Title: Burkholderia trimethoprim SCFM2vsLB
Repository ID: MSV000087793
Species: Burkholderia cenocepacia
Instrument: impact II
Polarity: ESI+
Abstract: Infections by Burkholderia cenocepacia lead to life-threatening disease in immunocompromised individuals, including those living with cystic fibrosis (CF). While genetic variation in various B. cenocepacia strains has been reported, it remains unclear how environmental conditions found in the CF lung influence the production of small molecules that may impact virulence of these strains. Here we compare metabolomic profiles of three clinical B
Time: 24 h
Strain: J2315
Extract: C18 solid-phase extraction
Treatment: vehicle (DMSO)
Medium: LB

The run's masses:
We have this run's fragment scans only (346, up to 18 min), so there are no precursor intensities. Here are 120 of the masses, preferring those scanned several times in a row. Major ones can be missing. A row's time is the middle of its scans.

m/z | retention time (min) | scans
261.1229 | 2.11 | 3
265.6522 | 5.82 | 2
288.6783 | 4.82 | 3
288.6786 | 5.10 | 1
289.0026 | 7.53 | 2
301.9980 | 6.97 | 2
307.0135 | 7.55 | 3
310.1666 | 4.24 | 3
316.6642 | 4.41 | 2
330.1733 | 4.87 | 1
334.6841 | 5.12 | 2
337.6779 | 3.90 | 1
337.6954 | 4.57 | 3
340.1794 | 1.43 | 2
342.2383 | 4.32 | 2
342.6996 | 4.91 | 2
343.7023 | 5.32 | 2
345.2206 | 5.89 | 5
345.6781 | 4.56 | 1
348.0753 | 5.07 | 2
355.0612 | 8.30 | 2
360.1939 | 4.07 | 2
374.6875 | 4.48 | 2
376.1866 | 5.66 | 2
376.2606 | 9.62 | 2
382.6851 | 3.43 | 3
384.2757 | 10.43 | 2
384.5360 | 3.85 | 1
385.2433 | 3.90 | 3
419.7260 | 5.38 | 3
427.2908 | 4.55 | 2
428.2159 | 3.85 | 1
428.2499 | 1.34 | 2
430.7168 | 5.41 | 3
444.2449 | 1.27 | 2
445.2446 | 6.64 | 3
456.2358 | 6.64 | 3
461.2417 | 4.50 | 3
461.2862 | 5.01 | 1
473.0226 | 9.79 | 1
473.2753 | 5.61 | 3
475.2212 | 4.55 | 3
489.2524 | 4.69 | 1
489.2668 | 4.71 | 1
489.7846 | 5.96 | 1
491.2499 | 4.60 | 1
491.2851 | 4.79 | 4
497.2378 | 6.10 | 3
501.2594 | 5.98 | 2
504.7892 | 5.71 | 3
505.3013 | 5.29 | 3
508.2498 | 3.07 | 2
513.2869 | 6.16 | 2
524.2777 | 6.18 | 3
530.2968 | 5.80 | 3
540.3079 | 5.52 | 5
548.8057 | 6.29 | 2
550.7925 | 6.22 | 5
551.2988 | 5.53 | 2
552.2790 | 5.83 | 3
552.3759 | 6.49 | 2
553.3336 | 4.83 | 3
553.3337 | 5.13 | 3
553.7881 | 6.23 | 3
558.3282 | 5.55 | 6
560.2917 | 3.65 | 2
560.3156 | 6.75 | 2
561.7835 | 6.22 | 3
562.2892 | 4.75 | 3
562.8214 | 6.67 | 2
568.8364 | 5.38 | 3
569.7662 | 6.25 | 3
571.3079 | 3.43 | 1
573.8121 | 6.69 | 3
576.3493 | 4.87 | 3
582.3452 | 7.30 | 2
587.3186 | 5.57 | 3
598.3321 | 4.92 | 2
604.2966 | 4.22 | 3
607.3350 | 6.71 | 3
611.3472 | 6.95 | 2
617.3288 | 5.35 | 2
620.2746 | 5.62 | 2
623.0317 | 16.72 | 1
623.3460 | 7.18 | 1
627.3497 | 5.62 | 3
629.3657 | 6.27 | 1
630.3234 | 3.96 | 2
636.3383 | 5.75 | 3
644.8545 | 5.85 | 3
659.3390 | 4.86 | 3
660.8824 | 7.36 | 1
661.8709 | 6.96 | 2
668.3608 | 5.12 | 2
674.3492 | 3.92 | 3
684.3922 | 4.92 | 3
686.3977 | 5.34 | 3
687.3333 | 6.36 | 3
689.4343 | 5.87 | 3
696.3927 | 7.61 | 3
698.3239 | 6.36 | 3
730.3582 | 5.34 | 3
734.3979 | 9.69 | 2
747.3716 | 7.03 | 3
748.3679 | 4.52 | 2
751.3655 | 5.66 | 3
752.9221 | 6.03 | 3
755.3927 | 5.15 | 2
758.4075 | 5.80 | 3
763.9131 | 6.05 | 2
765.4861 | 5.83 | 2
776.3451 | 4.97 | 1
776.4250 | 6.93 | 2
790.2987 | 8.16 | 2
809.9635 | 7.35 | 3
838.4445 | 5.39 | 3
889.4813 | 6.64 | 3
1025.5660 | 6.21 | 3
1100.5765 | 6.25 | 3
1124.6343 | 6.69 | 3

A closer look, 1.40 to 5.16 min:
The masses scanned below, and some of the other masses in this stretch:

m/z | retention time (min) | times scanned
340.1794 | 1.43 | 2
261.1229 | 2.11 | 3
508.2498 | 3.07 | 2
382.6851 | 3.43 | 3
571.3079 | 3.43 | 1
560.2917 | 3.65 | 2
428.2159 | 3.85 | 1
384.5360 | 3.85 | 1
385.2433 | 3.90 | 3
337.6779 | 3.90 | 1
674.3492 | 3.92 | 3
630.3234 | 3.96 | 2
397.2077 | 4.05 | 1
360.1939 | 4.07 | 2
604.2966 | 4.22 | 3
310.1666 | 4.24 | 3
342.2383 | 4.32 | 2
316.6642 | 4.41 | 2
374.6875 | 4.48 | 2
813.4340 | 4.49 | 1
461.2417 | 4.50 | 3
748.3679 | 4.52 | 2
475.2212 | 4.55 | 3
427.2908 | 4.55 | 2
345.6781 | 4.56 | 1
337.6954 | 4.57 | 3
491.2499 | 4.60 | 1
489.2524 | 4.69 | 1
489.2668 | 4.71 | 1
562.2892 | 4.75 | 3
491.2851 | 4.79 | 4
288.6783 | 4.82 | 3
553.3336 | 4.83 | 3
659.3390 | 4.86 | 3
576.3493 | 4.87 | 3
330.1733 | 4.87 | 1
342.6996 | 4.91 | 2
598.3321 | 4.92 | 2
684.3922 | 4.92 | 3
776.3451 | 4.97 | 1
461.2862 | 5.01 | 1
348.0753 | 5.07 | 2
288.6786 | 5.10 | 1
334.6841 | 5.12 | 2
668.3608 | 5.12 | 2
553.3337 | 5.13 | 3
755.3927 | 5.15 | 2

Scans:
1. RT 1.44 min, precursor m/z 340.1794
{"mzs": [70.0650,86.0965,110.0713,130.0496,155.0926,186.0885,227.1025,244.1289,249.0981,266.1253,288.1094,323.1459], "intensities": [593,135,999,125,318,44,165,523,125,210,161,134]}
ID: Small ions: 86.0965 C5H12N+, 70.0650 C4H8N+. Commonly read as 70.0650 (proline immonium), though other structures fit.

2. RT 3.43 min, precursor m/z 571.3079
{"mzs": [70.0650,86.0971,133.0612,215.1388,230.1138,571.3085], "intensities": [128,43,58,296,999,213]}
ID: Ion formula probably C25H43N6O9+.
Assigned peaks: 70.0650 C4H8N+ | 86.0971 C5H12N+ | 133.0612 C4H9N2O3+ | 215.1388 C10H19N2O3+ | 230.1138 C9H16N3O4+ | 571.3085 C25H43N6O9+ (precursor)

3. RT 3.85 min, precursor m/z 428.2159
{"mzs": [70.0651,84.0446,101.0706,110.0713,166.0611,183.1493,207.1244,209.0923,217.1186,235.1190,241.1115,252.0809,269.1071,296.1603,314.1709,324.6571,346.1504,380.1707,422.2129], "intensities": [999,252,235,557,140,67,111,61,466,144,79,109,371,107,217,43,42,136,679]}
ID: Small ions: 101.0706 C4H9N2O+, 70.0651 C4H8N+. Commonly read as 70.0651 (proline immonium), though other structures fit.

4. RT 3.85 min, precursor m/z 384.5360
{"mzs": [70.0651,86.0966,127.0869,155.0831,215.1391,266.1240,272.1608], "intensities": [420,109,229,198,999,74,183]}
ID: Small ions: 86.0966 C5H12N+, 70.0651 C4H8N+. Commonly read as 70.0651 (proline immonium), though other structures fit.

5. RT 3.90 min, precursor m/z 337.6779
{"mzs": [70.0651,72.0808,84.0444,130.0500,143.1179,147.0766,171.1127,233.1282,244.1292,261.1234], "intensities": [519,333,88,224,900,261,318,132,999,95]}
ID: Small ions: 72.0808 C4H10N+, 70.0651 C4H8N+. Commonly read as 70.0651 (proline immonium), though other structures fit.

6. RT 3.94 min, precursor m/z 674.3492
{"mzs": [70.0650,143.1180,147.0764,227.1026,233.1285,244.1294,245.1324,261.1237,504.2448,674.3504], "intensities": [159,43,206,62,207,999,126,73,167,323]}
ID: Tentatively CC(N)C(=O)NC(C(=O)N1CCCC1C(=O)NC(Cc1ccc(O)cc1)C(=O)N1CCCC1C(=O)NC(CCC(N)=O)C(=O)O)C(C)C or a related isomer (C32H47N7O9, [M+H]+).
Assigned peaks: 70.0650 C4H8N+ | 143.1180 C7H15N2O+ | 147.0764 C5H11N2O3+ | 233.1285 C13H17N2O2+ | 261.1237 C14H17N2O3+ | 674.3504 C32H48N7O9+ (precursor)

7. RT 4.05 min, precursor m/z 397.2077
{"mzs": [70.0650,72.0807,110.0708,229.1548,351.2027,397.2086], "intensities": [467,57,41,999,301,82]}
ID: Likely formula C18H28N4O6 ([M+H]+, ion C18H29N4O6+).
Assigned peaks: 70.0650 C4H8N+ | 72.0807 C4H10N+ | 110.0708 C5H8N3+ | 229.1548 C11H21N2O3+ loss of C7H8N2O3 | 351.2027 C17H27N4O4+ loss of CH2O2 | 397.2086 C18H29N4O6+ (precursor)
Structure candidates for C18H28N4O6 [M+H]+, most likely first: CC(C)CC(NC(=O)C1CCCN1C(=O)CNC(=O)C1CCC(=O)N1)C(=O)O (in silico) (0.15) | CCC(C)C(NC(=O)C1CCCN1C(=O)CNC(=O)C1CCC(=O)N1)C(=O)O (in silico) (0.04) | something else (0.81)

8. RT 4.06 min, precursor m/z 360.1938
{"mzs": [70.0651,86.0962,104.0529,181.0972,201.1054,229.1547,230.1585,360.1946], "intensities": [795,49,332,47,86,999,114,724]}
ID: Likely formula C16H29N3O4S ([M+H]+, ion C16H30N3O4S+).
Assigned peaks: 70.0651 C4H8N+ | 86.0962 C5H12N+ | 104.0529 C4H10NS+ | 181.0972 C9H13N2O2+ loss of C7H17NO2S | 201.1054 C9H17N2OS+ loss of C7H13NO3 | 229.1547 C11H21N2O3+ loss of C5H9NOS | 360.1946 C16H30N3O4S+ (precursor)
Structure candidates for C16H29N3O4S [M+H]+, most likely first: Met-Pro-Leu, CSCCC(N)C(=O)N1CCCC1C(=O)NC(CC(C)C)C(=O)O (0.20) | Met-Pro-Ile, CCC(C)C(NC(=O)C1CCCN1C(=O)C(N)CCSC)C(=O)O (0.17) | something else (0.63)

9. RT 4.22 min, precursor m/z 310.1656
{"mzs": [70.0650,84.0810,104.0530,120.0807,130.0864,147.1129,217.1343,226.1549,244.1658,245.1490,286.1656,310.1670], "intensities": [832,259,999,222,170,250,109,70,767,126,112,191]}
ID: Small ions: 84.0810 C5H10N+, 70.0650 C4H8N+. Commonly read as 84.0810 (lysine or pipecolate immonium), 70.0650 (proline immonium), though other structures fit.

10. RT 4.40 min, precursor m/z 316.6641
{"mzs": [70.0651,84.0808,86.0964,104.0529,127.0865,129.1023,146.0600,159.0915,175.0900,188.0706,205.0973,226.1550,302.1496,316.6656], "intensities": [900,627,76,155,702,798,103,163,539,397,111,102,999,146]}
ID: Small ions: 86.0964 C5H12N+, 84.0808 C5H10N+, 70.0651 C4H8N+. Commonly read as 84.0808 (lysine or pipecolate immonium), 70.0651 (proline immonium), though other structures fit.

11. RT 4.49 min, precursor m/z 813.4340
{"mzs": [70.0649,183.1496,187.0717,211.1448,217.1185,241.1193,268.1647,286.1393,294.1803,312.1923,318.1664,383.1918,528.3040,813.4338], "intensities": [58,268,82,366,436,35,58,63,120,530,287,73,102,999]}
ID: Ion formula probably C36H61N8O13+.
Assigned peaks: 70.0649 C4H8N+ | 183.1496 C10H19N2O+ | 211.1448 C11H19N2O2+ | 268.1647 C13H22N3O3+ | 813.4338 C36H61N8O13+ (precursor)

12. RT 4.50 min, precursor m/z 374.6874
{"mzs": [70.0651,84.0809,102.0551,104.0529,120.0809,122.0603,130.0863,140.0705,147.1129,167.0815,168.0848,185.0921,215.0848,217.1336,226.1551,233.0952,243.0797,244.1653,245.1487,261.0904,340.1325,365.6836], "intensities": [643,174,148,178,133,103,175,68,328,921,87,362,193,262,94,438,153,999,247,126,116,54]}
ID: Small ions: 102.0551 C4H8NO2+, 84.0809 C5H10N+, 70.0651 C4H8N+. Commonly read as 84.0809 (lysine or pipecolate immonium), 70.0651 (proline immonium), though other structures fit.

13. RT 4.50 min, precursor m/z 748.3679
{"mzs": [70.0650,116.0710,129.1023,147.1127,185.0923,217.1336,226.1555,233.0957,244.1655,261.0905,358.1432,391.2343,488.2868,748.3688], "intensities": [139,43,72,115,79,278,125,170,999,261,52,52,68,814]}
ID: [M+H]+ of C35H53N7O9S; probably CSCCC(NC(=O)C(N)CCC(=O)O)C(=O)N1CCCC1C(=O)NC(Cc1ccccc1)C(=O)N1CCCC1C(=O)NC(CCCCN)C(=O)O or a near isomer.
Assigned peaks: 70.0650 C4H8N+ | 116.0710 C5H10NO2+ | 129.1023 C6H13N2O+ | 147.1127 C6H15N2O2+ | 185.0923 C8H13N2O3+ | 217.1336 C13H17N2O+ | 226.1555 C11H20N3O2+ | 244.1655 C11H22N3O3+ | 748.3688 C35H54N7O9S+ (precursor)

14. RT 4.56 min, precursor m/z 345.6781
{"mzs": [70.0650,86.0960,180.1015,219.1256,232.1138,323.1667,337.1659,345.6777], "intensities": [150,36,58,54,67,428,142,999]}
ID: Small ions: 86.0960 C5H12N+, 70.0650 C4H8N+. Commonly read as 70.0650 (proline immonium), though other structures fit.

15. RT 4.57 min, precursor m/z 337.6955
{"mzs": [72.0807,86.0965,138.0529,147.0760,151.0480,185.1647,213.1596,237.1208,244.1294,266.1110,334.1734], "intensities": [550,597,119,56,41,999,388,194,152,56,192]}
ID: Small ions: 86.0965 C5H12N+, 72.0807 C4H10N+. Commonly read as 86.0965 (leucine or isoleucine immonium), though other structures fit.

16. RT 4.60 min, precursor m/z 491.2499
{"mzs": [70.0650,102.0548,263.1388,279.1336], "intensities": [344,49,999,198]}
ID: Ion formula probably C24H35N4O7+.
Assigned peaks: 70.0650 C4H8N+ | 102.0548 C4H8NO2+ | 263.1388 C14H19N2O3+ | 279.1336 C14H19N2O4+
Structure candidates for C24H34N4O7 [M+H]+, most likely first: CCC(C)C(NC(=O)C(N)CC(=O)O)C(=O)N1CCCC1C(=O)NC(Cc1ccccc1)C(=O)O (0.37) | something else (0.63)

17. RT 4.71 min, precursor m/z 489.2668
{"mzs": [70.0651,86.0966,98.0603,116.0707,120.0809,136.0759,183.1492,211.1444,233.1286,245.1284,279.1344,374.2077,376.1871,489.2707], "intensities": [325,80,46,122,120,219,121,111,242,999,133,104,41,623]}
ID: Tentatively CC(C)CC(N)C(=O)N1CCCC1C(=O)NC(Cc1ccc(O)cc1)C(=O)N1CCCC1C(=O)O or a related isomer (C25H36N4O6, [M+H]+).
Assigned peaks: 70.0651 C4H8N+ | 86.0966 C5H12N+ | 98.0603 C5H8NO+ | 116.0707 C5H10NO2+ | 120.0809 C8H10N+ | 136.0759 C8H10NO+ | 183.1492 C10H19N2O+ | 211.1444 C11H19N2O2+ | 233.1286 C13H17N2O2+ | 245.1284 C14H17N2O2+ | 279.1344 C14H19N2O4+ | 374.2077 C20H28N3O4+ loss of C5H9NO2 | 489.2707 C25H37N4O6+ (precursor)
Structure candidates for C25H36N4O6 [M+H]+, most likely first: CC(C)CC(N)C(=O)N1CCCC1C(=O)NC(Cc1ccc(O)cc1)C(=O)N1CCCC1C(=O)O (0.11) | something else (0.89)

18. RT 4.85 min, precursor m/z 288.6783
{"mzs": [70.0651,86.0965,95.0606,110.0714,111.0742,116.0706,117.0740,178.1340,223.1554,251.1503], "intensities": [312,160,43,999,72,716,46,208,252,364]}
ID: Small ions: 86.0965 C5H12N+, 70.0651 C4H8N+. Commonly read as 86.0965 (leucine or isoleucine immonium), 70.0651 (proline immonium), though other structures fit.

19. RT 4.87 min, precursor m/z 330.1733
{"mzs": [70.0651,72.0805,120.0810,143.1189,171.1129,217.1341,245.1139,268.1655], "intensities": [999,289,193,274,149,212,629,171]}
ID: Small ions: 72.0805 C4H10N+, 70.0651 C4H8N+. Commonly read as 70.0651 (proline immonium), though other structures fit.

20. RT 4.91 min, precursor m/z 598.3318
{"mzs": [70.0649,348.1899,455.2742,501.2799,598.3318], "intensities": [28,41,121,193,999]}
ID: Tentatively CC(C)CC(NC(=O)C1CCCN1C(=O)C(CC(C)C)NC(=O)C(N)Cc1cnc[nH]1)C(=O)N1CCCC1C(=O)O or a related isomer (C28H45N7O6, [M+Na]+). Likely class: Polypeptides.
Assigned peaks: 70.0649 C4H8N+ | 598.3318 C28H45N7NaO6+ (precursor)
Structure candidates for C28H45N7O6 [M+Na]+, most likely first: CC(C)CC(NC(=O)C1CCCN1C(=O)C(CC(C)C)NC(=O)C(N)Cc1cnc[nH]1)C(=O)N1CCCC1C(=O)O (0.13) | something else (0.87)

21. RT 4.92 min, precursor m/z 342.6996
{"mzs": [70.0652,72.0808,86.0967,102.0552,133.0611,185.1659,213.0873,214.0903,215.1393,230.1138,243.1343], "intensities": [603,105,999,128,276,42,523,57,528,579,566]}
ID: Small ions: 102.0552 C4H8NO2+, 86.0967 C5H12N+, 72.0808 C4H10N+, 70.0652 C4H8N+. Commonly read as 86.0967 (leucine or isoleucine immonium), 70.0652 (proline immonium), though other structures fit.

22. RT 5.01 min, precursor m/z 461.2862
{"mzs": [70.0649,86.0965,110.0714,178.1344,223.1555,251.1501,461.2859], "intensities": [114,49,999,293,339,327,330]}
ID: Small ions: 70.0649 C4H8N+. Tentative formulas, best first: C22H41N2O8+, score 0.11.

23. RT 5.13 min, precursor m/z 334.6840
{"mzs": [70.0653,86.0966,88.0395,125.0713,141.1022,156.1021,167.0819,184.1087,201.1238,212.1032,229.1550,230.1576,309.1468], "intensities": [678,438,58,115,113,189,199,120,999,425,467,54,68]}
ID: Small ions: 88.0395 C3H6NO2+, 86.0966 C5H12N+, 70.0653 C4H8N+. Commonly read as 86.0966 (leucine or isoleucine immonium), 70.0653 (proline immonium), though other structures fit.

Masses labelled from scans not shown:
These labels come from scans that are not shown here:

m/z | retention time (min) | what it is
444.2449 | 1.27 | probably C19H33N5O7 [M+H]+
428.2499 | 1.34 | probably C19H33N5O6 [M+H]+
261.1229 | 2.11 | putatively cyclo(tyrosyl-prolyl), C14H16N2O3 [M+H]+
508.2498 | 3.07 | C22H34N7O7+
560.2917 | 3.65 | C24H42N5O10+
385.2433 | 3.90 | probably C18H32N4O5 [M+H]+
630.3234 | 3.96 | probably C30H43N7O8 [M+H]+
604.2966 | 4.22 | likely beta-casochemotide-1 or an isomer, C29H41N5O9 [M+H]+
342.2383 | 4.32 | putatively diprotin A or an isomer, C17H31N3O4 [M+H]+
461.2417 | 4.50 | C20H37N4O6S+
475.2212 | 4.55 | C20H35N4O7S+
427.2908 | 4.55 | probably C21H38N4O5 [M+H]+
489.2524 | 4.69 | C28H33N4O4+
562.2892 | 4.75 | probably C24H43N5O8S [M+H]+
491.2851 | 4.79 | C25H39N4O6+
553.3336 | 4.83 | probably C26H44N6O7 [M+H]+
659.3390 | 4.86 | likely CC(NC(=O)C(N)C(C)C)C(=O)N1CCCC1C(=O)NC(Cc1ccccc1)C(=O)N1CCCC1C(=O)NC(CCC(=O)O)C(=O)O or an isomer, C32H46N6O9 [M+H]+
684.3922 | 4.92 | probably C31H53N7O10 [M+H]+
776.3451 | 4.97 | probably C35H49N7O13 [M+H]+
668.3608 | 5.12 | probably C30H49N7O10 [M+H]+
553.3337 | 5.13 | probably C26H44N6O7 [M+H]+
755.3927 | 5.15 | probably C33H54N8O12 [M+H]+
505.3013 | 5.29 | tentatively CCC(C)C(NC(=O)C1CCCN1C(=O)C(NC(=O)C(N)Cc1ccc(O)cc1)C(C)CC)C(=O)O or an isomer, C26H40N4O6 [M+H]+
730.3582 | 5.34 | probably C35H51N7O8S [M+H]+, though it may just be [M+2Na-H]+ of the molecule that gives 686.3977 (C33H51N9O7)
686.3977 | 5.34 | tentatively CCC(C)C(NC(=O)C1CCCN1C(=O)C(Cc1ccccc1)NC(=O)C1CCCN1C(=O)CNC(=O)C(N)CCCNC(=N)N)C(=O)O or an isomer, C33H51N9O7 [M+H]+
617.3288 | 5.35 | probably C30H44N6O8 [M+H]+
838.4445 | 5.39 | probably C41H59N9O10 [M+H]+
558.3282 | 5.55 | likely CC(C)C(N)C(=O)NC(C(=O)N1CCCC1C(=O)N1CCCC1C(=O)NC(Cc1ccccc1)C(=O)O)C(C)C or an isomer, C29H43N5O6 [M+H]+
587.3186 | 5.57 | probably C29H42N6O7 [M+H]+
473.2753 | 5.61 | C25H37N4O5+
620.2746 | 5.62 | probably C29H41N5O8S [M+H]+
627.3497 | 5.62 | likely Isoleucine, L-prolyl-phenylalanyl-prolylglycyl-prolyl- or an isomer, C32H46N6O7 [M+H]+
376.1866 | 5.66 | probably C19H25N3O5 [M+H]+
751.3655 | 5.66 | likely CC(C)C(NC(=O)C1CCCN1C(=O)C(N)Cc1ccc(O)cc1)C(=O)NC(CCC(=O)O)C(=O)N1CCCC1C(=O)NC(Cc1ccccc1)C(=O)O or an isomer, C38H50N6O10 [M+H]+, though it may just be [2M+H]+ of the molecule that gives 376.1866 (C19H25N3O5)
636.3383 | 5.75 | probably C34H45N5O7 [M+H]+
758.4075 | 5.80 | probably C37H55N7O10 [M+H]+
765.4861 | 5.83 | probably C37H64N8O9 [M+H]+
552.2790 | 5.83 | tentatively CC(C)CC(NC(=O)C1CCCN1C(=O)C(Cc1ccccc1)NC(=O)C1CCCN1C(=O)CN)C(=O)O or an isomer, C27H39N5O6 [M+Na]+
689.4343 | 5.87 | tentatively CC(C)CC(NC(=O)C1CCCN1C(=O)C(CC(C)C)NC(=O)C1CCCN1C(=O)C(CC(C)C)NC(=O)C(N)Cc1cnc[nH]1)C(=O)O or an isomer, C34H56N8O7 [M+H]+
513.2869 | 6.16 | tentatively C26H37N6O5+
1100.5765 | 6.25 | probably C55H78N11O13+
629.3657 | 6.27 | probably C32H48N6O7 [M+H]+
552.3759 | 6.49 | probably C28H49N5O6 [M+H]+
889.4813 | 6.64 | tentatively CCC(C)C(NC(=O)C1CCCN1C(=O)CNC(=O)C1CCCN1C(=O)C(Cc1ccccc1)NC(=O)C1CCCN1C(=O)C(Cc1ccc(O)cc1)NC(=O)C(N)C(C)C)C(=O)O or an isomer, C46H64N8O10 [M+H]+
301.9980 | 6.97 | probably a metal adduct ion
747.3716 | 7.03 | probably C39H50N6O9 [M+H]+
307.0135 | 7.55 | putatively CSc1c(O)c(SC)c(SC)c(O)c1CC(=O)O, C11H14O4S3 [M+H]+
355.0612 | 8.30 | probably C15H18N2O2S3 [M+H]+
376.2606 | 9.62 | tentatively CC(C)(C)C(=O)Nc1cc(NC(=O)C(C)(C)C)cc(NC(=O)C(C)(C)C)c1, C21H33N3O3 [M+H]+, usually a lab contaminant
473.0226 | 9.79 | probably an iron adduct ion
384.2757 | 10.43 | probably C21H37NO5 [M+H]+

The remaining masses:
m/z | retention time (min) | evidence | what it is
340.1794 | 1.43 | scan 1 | unknown
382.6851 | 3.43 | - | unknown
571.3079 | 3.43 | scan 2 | tentatively C25H43N6O9+
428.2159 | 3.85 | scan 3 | unknown
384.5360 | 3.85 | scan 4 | unknown
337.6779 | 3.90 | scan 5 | unknown
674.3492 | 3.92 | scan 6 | tentatively CC(N)C(=O)NC(C(=O)N1CCCC1C(=O)NC(Cc1ccc(O)cc1)C(=O)N1CCCC1C(=O)NC(CCC(N)=O)C(=O)O)C(C)C or an isomer, C32H47N7O9 [M+H]+
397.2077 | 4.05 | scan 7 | probably C18H28N4O6 [M+H]+
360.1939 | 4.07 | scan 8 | probably C16H29N3O4S [M+H]+
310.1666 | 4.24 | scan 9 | unknown
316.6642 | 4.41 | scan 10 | unknown
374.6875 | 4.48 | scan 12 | unknown
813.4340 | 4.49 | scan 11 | tentatively C36H61N8O13+
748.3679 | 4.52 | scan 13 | likely CSCCC(NC(=O)C(N)CCC(=O)O)C(=O)N1CCCC1C(=O)NC(Cc1ccccc1)C(=O)N1CCCC1C(=O)NC(CCCCN)C(=O)O or an isomer, C35H53N7O9S [M+H]+
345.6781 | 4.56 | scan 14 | unknown
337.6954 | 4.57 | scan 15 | unknown
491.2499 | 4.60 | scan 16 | tentatively C24H35N4O7+
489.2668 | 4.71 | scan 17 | tentatively CC(C)CC(N)C(=O)N1CCCC1C(=O)NC(Cc1ccc(O)cc1)C(=O)N1CCCC1C(=O)O or an isomer, C25H36N4O6 [M+H]+
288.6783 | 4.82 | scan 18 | unknown
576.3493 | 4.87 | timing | probably [M+H]+ of the molecule that gives 598.3321 (C28H45N7O6)
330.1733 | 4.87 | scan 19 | unknown
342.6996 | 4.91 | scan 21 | unknown
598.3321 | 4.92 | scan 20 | tentatively CC(C)CC(NC(=O)C1CCCN1C(=O)C(CC(C)C)NC(=O)C(N)Cc1cnc[nH]1)C(=O)N1CCCC1C(=O)O or an isomer, C28H45N7O6 [M+Na]+
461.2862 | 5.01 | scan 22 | unknown
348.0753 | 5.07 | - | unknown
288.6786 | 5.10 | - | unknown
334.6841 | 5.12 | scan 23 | unknown
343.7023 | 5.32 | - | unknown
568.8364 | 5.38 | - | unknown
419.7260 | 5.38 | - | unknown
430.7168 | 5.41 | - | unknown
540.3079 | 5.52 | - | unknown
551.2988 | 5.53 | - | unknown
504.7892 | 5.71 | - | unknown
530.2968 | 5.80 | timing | probably [M+H]+ of the molecule that gives 552.2790 (C27H39N5O6)
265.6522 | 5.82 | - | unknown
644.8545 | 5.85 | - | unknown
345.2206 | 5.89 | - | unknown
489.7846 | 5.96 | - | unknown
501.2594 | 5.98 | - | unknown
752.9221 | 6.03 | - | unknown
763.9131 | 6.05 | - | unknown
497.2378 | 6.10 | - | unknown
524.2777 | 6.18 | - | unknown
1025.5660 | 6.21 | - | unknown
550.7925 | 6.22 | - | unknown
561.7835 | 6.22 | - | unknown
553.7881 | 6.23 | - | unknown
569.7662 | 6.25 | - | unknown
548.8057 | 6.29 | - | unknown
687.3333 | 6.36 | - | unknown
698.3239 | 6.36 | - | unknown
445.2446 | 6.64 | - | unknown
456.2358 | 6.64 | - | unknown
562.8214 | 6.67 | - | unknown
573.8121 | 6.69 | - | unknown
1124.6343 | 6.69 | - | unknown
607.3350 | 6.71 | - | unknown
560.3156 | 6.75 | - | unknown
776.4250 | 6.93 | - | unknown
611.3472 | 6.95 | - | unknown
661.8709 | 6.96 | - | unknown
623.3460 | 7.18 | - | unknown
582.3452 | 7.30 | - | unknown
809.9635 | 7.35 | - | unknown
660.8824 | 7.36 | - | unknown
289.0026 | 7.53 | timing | probably [M+H-H2O]+ of the molecule that gives 307.0135 (putatively CSc1c(O)c(SC)c(SC)c(O)c1CC(=O)O)
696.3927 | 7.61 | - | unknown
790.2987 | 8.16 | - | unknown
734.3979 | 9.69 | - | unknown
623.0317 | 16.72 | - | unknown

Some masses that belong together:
- At 4.92 min, 2 masses probably come from one molecule, tentatively CC(C)CC(NC(=O)C1CCCN1C(=O)C(CC(C)C)NC(=O)C(N)Cc1cnc[nH]1)C(=O)N1CCCC1C(=O)O or an isomer (C28H45N7O6): 598.3321 [M+Na]+ and 576.3493 [M+H]+.
- At 5.83 min, 2 masses probably come from one molecule, tentatively CC(C)CC(NC(=O)C1CCCN1C(=O)C(Cc1ccccc1)NC(=O)C1CCCN1C(=O)CN)C(=O)O or an isomer (C27H39N5O6): 552.2790 [M+Na]+ and 530.2968 [M+H]+.
- At 7.55 min, 2 masses probably come from one molecule, putatively CSc1c(O)c(SC)c(SC)c(O)c1CC(=O)O (C11H14O4S3): 307.0135 [M+H]+ and 289.0026 [M+H-H2O]+.